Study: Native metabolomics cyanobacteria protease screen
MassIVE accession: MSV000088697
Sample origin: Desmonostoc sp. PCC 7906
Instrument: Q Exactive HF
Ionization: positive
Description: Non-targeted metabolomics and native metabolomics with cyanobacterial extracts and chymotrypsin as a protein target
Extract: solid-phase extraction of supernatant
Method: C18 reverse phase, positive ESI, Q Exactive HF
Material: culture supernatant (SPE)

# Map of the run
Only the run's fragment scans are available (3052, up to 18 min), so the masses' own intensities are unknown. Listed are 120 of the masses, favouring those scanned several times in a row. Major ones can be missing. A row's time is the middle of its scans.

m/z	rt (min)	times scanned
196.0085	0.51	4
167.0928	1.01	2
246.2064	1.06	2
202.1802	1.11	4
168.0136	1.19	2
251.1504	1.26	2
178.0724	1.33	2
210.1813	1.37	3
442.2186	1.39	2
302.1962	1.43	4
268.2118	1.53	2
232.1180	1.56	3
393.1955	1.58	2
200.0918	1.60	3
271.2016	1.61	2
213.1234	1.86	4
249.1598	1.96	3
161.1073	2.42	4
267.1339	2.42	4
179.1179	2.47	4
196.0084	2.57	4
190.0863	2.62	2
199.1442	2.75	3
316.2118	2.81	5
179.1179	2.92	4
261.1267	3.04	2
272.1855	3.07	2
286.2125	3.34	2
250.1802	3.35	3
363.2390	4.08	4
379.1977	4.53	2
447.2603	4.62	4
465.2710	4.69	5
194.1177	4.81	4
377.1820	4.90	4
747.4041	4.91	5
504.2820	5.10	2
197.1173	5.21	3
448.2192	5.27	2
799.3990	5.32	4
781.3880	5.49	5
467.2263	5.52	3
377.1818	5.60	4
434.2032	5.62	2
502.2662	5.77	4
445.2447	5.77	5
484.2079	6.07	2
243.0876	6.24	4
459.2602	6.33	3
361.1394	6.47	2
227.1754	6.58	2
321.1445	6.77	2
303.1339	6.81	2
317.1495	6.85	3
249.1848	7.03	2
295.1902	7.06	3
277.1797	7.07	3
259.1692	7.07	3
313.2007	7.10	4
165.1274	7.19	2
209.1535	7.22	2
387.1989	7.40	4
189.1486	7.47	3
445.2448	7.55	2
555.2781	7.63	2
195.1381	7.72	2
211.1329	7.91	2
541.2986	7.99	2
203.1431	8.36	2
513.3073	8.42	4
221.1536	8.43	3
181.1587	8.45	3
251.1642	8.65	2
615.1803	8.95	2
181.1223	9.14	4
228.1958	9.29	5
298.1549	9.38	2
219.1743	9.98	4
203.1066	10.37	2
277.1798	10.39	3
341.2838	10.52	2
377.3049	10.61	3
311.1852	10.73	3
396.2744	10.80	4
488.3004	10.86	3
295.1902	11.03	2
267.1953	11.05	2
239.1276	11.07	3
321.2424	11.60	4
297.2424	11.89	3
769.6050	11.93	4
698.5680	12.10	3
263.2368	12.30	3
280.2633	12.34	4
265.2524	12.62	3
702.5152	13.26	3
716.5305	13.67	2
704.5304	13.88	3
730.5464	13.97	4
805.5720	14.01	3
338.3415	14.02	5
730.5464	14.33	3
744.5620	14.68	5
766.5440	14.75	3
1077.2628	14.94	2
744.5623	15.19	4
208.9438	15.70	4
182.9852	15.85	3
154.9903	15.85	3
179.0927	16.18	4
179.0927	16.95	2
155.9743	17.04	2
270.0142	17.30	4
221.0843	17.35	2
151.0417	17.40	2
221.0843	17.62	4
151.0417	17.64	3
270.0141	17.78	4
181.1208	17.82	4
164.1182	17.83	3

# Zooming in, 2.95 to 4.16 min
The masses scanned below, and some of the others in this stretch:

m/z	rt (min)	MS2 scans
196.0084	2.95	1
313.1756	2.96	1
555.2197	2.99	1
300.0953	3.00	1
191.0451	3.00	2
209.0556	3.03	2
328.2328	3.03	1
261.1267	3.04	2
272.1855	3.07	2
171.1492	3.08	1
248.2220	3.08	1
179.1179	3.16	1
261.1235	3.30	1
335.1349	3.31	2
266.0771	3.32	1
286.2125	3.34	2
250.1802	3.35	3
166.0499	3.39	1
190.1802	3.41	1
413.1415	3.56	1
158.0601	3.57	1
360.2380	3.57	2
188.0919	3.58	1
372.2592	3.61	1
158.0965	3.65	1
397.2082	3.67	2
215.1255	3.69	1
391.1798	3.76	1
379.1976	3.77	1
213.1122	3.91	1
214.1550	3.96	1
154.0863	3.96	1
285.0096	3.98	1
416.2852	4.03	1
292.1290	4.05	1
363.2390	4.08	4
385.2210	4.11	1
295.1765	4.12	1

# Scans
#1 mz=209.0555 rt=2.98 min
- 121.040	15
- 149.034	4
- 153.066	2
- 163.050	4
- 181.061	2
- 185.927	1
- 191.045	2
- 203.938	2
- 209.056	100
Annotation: The ion is C9H9N2O4+.
Peak formulas, by exact mass: m/z 209.056 precursor; m/z 191.045 C9H7N2O3+ (H2O lost); m/z 181.061 C8H9N2O3+ (CO lost); m/z 163.050 C8H7N2O2+ (CH2O2 lost); m/z 153.066 C7H9N2O2+ (C2O2 lost); m/z 149.034 C7H5N2O2+ (C2H4O2 lost); m/z 121.040 C6H5N2O+ (C3H4O3 lost)

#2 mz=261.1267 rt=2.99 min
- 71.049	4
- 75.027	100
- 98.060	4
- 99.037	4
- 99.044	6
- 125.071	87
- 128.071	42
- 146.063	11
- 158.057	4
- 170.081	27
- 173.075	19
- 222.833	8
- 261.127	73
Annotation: The ion is C11H21N2O3S+. Likely class: Carboxylic acids and derivatives.
Peak formulas, by exact mass: m/z 261.127 precursor; m/z 173.075 C7H13N2OS+ (C4H8O2 lost); m/z 170.081 C8H12NO3+ (C3H9NS lost); m/z 146.063 C6H12NOS+; m/z 128.071 C6H10NO2+; m/z 125.071 C6H9N2O+; m/z 99.044 C5H7O2+; m/z 75.027 C3H7S+

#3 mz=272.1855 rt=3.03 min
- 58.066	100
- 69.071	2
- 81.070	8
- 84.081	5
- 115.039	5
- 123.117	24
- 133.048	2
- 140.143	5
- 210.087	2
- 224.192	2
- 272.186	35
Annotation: Likely formula C14H25NO4 ([M+H]+, ion C14H26NO4+).
Peak formulas, by exact mass: m/z 272.186 precursor; m/z 140.143 C9H18N+; m/z 123.117 C9H15+; m/z 115.039 C5H7O3+; m/z 84.081 C5H10N+; m/z 81.070 C6H9+; m/z 58.066 C3H8N+
Possible structures for C14H25NO4 [M+H]+ (probability): COC(=O)CCC(=O)OC1CC(C)(C)NC(C)(C)C1 0.25; CC1(C)CC(OC(=O)CCCC(=O)O)CC(C)(C)N1 0.23; CC(CC(=O)OC1CC(C)(C)NC(C)(C)C1)C(=O)O 0.04; other 0.48

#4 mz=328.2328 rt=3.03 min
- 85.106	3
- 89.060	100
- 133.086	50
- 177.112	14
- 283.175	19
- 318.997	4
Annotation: [M+NH4]+ of C14H30O7; best candidate, uncertain: CCOCCOCCOCCOCCOCCOCCO. Likely class: Organooxygen compounds.
Peak formulas, by exact mass: m/z 283.175 C12H27O7+ (C2H7N lost); m/z 177.112 C8H17O4+; m/z 133.086 C6H13O3+; m/z 89.060 C4H9O2+
Possible structures for C14H30O7 [M+NH4]+ (probability): CCOCCOCCOCCOCCOCCOCCO 0.62; other 0.38

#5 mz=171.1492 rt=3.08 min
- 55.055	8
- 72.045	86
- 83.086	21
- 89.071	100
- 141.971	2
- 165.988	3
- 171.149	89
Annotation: Likely formula C9H18N2O ([M+H]+, ion C9H19N2O+).
Peak formulas, by exact mass: m/z 171.149 precursor; m/z 89.071 C3H9N2O+ (C6H10 lost); m/z 83.086 C6H11+ (C3H8N2O lost); m/z 72.045 C3H6NO+ (C6H13N lost); m/z 55.055 C4H7+
Possible structures for C9H18N2O [M+H]+ (probability): 3-Cyclohexyl-1,1-dimethylurea, CN(C)C(=O)NC1CCCCC1 0.28; other 0.72

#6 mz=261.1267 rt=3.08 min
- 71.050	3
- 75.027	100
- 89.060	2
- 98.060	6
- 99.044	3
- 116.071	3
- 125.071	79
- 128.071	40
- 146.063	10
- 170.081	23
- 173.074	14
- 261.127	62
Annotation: The ion is C11H21N2O3S+. Likely class: Carboxylic acids and derivatives.
Peak formulas, by exact mass: m/z 261.127 precursor; m/z 173.074 C7H13N2OS+ (C4H8O2 lost); m/z 170.081 C8H12NO3+ (C3H9NS lost); m/z 146.063 C6H12NOS+; m/z 128.071 C6H10NO2+; m/z 125.071 C6H9N2O+; m/z 98.060 C5H8NO+; m/z 75.027 C3H7S+

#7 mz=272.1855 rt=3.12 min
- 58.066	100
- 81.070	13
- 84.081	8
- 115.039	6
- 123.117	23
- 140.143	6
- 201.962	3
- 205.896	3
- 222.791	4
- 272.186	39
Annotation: The ion is C14H26NO4+.
Peak formulas, by exact mass: m/z 272.186 precursor; m/z 140.143 C9H18N+; m/z 123.117 C9H15+; m/z 115.039 C5H7O3+; m/z 84.081 C5H10N+; m/z 81.070 C6H9+; m/z 58.066 C3H8N+

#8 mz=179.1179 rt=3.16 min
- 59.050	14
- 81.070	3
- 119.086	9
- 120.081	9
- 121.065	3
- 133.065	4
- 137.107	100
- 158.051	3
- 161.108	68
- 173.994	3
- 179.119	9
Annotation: The ion is C10H15N2O+. Likely class: Benzene and substituted derivatives.
Peak formulas, by exact mass: m/z 179.119 precursor; m/z 161.108 C10H13N2+ (H2O lost); m/z 137.107 C8H13N2+ (C2H2O lost); m/z 133.065 C9H9O+ (CH6N2 lost); m/z 120.081 C8H10N+ (C2H5NO lost); m/z 119.086 C9H11+ (CH4N2O lost); m/z 59.050 C3H7O+

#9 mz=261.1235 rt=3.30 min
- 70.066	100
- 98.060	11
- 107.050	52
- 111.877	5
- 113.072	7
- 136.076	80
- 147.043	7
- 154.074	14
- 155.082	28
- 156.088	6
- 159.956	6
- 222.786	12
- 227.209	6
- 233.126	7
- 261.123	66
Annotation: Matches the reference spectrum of cyclo(tyrosyl-prolyl). Formula C14H16N2O3, ion [M+H]+, structure O=C1C(Cc2ccc(O)cc2)N=C(O)C2CCCN12. A positional isomer or stereoisomer could give the same spectrum.
Peak formulas, by exact mass: m/z 261.123 precursor; m/z 155.082 C7H11N2O2+; m/z 154.074 C7H10N2O2+•; m/z 136.076 C8H10NO+ tyrosine immonium; m/z 113.072 C5H9N2O+; m/z 107.050 C7H7O+ hydroxybenzyl; m/z 98.060 C5H8NO+; m/z 70.066 C4H8N+ pyrrolinium (proline/pyrrolidine immonium)

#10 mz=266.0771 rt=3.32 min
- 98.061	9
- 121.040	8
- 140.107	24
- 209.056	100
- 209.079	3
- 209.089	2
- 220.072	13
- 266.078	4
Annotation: Formula only (level 4): C11H11N3O5, [M+H]+.
Peak formulas, by exact mass: m/z 266.078 precursor; m/z 220.072 C10H10N3O3+ (CH2O2 lost); m/z 209.056 C9H9N2O4+ (C2H3NO lost); m/z 121.040 C6H5N2O+; m/z 98.061 C5H8NO+

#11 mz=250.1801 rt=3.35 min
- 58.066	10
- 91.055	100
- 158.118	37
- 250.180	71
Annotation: Likely formula C15H24NO2 ([M]+, ion C15H24NO2+). Likely class: Benzene and substituted derivatives.
Peak formulas, by exact mass: m/z 250.180 precursor; m/z 158.118 C8H16NO2+ (C7H8 lost); m/z 91.055 C7H7+; m/z 58.066 C3H8N+
Possible structures for C15H24NO2 [M]+ (probability): C[N+](C)(CCCCCC(=O)O)Cc1ccccc1 (in silico) 0.23; other 0.77

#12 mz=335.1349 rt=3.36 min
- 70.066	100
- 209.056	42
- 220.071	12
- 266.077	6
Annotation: Likely formula C15H18N4O5 ([M+H]+, ion C15H19N4O5+).
Peak formulas, by exact mass: m/z 266.077 C11H12N3O5+ (C4H7N lost); m/z 220.071 C10H10N3O3+; m/z 209.056 C9H9N2O4+; m/z 70.066 C4H8N+

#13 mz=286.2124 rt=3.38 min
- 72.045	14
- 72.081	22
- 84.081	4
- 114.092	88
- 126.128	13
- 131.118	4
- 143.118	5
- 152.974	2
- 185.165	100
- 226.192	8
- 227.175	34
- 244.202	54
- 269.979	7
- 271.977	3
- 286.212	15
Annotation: Likely formula C14H27N3O3 ([M+H]+, ion C14H28N3O3+). Likely class: Carboxylic acids and derivatives.
Peak formulas, by exact mass: m/z 286.212 precursor; m/z 244.202 C12H26N3O2+ (C2H2O lost); m/z 227.175 C12H23N2O2+ (C2H5NO lost); m/z 226.192 C12H24N3O+ (C2H4O2 lost); m/z 185.165 C10H21N2O+; m/z 143.118 C7H15N2O+; m/z 126.128 C8H16N+; m/z 114.092 C6H12NO+; m/z 72.081 C4H10N+; m/z 72.045 C3H6NO+
Possible structures for C14H27N3O3 [M+H]+ (probability): CC(=O)NCCCCN(CCCCNC(C)=O)C(C)=O (in silico) 0.11; 6-acetamido-N-(4-acetamidobutyl)hexanamide, CC(=O)NCCCCCC(=O)NCCCCNC(C)=O 0.06; CC(=O)NCCCCNCCCCN(C(C)=O)C(C)=O (in silico) 0.05; other 0.78

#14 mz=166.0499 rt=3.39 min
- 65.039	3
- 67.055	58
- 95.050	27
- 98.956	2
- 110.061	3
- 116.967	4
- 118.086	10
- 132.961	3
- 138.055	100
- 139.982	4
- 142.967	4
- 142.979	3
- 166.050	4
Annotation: The ion is C8H8NO3+.
Peak formulas, by exact mass: m/z 166.050 precursor; m/z 138.055 C7H8NO2+ (CO lost); m/z 95.050 C6H7O+ (C2HNO2 lost); m/z 67.055 C5H7+ (C3HNO3 lost)

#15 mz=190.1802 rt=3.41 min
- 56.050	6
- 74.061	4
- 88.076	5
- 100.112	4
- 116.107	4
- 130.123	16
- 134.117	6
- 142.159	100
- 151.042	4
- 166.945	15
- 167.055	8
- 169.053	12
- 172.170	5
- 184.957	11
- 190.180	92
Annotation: The ion is C10H24NO2+. Likely class: Organonitrogen compounds.
Peak formulas, by exact mass: m/z 190.180 precursor; m/z 172.170 C10H22NO+ (H2O lost); m/z 142.159 C9H20N+ (CH4O2 lost); m/z 134.117 C6H16NO2+ (C4H8 lost); m/z 130.123 C7H16NO+ (C3H8O lost); m/z 88.076 C4H10NO+; m/z 74.061 C3H8NO+; m/z 56.050 C3H6N+

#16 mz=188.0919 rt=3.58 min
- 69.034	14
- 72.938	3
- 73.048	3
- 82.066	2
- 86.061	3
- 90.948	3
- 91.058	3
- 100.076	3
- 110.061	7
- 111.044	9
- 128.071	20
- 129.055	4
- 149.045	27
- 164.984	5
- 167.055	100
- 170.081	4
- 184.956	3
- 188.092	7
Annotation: Likely siloxane background ion.

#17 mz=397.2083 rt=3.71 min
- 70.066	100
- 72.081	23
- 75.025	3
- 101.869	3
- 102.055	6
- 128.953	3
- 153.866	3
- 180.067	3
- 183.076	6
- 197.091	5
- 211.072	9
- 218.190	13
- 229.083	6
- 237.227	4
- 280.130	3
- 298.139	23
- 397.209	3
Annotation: Likely formula C18H28N4O6 ([M+H]+, ion C18H29N4O6+).
Peak formulas, by exact mass: m/z 397.209 precursor; m/z 229.083 C9H13N2O5+; m/z 211.072 C9H11N2O4+; m/z 183.076 C8H11N2O3+; m/z 102.055 C4H8NO2+; m/z 72.081 C4H10N+; m/z 70.066 C4H8N+

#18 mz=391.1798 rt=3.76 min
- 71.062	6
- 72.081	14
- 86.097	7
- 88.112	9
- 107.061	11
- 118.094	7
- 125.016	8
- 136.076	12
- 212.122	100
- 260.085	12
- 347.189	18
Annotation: Fragments with one fitting formula: 136.076 C8H10NO+, 107.061 C6H7N2+, 88.112 C5H14N+, 86.097 C5H12N+, 72.081 C4H10N+.

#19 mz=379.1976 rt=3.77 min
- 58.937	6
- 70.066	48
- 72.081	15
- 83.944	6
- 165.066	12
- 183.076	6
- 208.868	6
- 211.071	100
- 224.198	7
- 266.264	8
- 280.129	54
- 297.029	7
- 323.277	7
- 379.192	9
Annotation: Best ion formula, uncertain: C18H27N4O5+. Likely class: Carboxylic acids and derivatives.
Peak formulas, by exact mass: m/z 211.071 C9H11N2O4+; m/z 183.076 C8H11N2O3+; m/z 165.066 C8H9N2O2+; m/z 72.081 C4H10N+; m/z 70.066 C4H8N+

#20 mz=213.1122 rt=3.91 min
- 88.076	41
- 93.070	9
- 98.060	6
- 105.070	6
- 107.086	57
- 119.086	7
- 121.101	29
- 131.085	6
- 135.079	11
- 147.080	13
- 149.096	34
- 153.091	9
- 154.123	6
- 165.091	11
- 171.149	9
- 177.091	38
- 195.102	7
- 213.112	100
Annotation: Likely formula C11H16O4 ([M+H]+, ion C11H17O4+).
Peak formulas, by exact mass: m/z 213.112 precursor; m/z 195.102 C11H15O3+ (H2O lost); m/z 177.091 C11H13O2+ (2 H2O lost); m/z 165.091 C10H13O2+ (CH4O2 lost); m/z 153.091 C9H13O2+ (C2H4O2 lost); m/z 149.096 C10H13O+ (CH2O2 + H2O lost); m/z 147.080 C10H11O+; m/z 121.101 C9H13+ (C2H4O4 lost); m/z 119.086 C9H11+ (C2H6O4 lost); m/z 107.086 C8H11+; m/z 105.070 C8H9+; m/z 93.070 C7H9+

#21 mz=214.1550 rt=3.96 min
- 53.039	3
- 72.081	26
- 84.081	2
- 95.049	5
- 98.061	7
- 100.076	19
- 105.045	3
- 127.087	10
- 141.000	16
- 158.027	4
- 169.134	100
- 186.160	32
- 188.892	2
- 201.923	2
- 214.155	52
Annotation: Best ion formula, uncertain: C10H20N3O2+.
Peak formulas, by exact mass: m/z 214.155 precursor; m/z 186.160 C9H20N3O+ (CO lost); m/z 169.134 C9H17N2O+ (CH3NO lost); m/z 127.087 C6H11N2O+ (C4H9NO lost); m/z 100.076 C5H10NO+; m/z 98.061 C5H8NO+; m/z 95.049 C6H7O+; m/z 72.081 C4H10N+
Possible structures for C10H19N3O2 [M+H]+ (probability): O=CNCCCCNC(=O)C1CCCN1 (in silico) 0.11; NCCCCNC(=O)C1CCCN1C=O (in silico) 0.03; other 0.86

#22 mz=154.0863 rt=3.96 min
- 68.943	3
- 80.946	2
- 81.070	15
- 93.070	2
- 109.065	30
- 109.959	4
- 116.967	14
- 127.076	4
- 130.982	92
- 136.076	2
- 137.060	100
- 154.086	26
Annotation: The ion is C8H12NO2+.
Peak formulas, by exact mass: m/z 154.086 precursor; m/z 137.060 C8H9O2+ (NH3 lost); m/z 109.065 C7H9O+ (CH3NO lost); m/z 81.070 C6H9+ (C2H3NO2 lost)

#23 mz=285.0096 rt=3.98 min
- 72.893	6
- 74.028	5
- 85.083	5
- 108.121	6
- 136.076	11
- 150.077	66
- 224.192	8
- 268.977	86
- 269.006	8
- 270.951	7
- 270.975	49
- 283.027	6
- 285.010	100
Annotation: Likely inorganic or metal-containing ion. A better scan would help confirm this.

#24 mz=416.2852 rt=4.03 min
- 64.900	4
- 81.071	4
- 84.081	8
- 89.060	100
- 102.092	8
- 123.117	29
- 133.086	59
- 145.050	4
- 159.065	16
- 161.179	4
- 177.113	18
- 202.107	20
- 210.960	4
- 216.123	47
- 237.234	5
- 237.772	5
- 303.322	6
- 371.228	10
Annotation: Fragments with one fitting formula: 133.086 C6H13O3+, 123.117 C9H15+, 102.092 C5H12NO+, 89.060 C4H9O2+, 84.081 C5H10N+. Commonly read as 133.086 (polyethylene glycol unit), 89.060 (polyethylene glycol unit), though other structures fit.

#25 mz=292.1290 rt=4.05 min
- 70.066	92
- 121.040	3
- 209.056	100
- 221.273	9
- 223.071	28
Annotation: Candidate ion formulas, none certain: C14H18N3O4+ 0.79. The first would be C14H17N3O4 as [M+H]+. Assuming C14H18N3O4+: assigned ions: 223.071 C10H11N2O4+, 209.056 C9H9N2O4+, 70.066 C4H8N+.

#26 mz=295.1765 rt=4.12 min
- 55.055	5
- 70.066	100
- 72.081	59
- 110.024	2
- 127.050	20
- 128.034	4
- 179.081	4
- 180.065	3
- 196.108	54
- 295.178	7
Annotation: Candidate ion formulas, none certain: C14H23N4O3+ 0.85. The first would be C14H22N4O3 as [M+H]+. Assuming C14H23N4O3+: fragment formulas: 196.108 C9H14N3O2+, 179.081 C9H11N2O2+, 127.050 C5H7N2O2+, 72.081 C4H10N+, 70.066 C4H8N+, 55.055 C4H7+.

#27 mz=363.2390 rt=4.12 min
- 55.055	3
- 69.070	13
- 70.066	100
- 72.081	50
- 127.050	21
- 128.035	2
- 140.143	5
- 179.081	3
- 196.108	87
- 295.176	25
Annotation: Candidate ion formulas, none certain: C19H31N4O3+ 0.76. The first would be C19H30N4O3 as [M+H]+. Assuming C19H31N4O3+: assigned product ions: 295.176 C14H23N4O3+, 196.108 C9H14N3O2+, 140.143 C9H18N+, 127.050 C5H7N2O2+, 72.081 C4H10N+, 70.066 C4H8N+, 69.070 C5H9+. Precursor loses C5H8 to 295.176.

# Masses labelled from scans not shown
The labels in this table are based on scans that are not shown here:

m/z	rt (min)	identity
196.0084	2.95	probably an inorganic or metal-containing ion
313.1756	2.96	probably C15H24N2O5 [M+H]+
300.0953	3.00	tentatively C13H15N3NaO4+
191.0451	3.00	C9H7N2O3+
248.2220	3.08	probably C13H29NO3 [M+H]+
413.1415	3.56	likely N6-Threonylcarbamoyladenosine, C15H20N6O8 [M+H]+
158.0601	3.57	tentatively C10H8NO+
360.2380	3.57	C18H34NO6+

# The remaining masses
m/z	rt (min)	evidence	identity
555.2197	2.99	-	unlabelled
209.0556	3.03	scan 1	C9H9N2O4+
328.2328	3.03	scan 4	tentatively CCOCCOCCOCCOCCOCCOCCO, C14H30O7 [M+NH4]+, usually a lab contaminant
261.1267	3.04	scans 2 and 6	C11H21N2O3S+
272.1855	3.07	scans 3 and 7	probably C14H25NO4 [M+H]+
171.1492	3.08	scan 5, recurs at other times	probably C9H18N2O [M+H]+ (perhaps background, or a peak's tail)
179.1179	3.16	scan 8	C10H15N2O+
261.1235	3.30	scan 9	putatively cyclo(tyrosyl-prolyl), C14H16N2O3 [M+H]+
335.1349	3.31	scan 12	probably C15H18N4O5 [M+H]+
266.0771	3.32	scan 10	probably C11H11N3O5 [M+H]+
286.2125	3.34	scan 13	probably C14H27N3O3 [M+H]+
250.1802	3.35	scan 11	probably C15H24NO2 [M]+
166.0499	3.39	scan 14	C8H8NO3+
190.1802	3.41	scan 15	C10H24NO2+
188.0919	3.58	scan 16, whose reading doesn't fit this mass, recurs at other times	unlabelled (perhaps background, or a peak's tail)
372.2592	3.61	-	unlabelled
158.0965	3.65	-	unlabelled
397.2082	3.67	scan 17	probably C18H28N4O6 [M+H]+
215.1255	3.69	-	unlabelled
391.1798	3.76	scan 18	unlabelled
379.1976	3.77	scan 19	tentatively C18H27N4O5+
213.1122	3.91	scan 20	probably C11H16O4 [M+H]+
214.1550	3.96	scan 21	tentatively C10H20N3O2+
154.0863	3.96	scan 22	C8H12NO2+
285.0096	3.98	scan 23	probably an inorganic or metal-containing ion
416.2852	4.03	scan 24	unlabelled
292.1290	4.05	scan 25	unlabelled
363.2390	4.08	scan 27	unlabelled
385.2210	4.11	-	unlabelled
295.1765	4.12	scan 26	unlabelled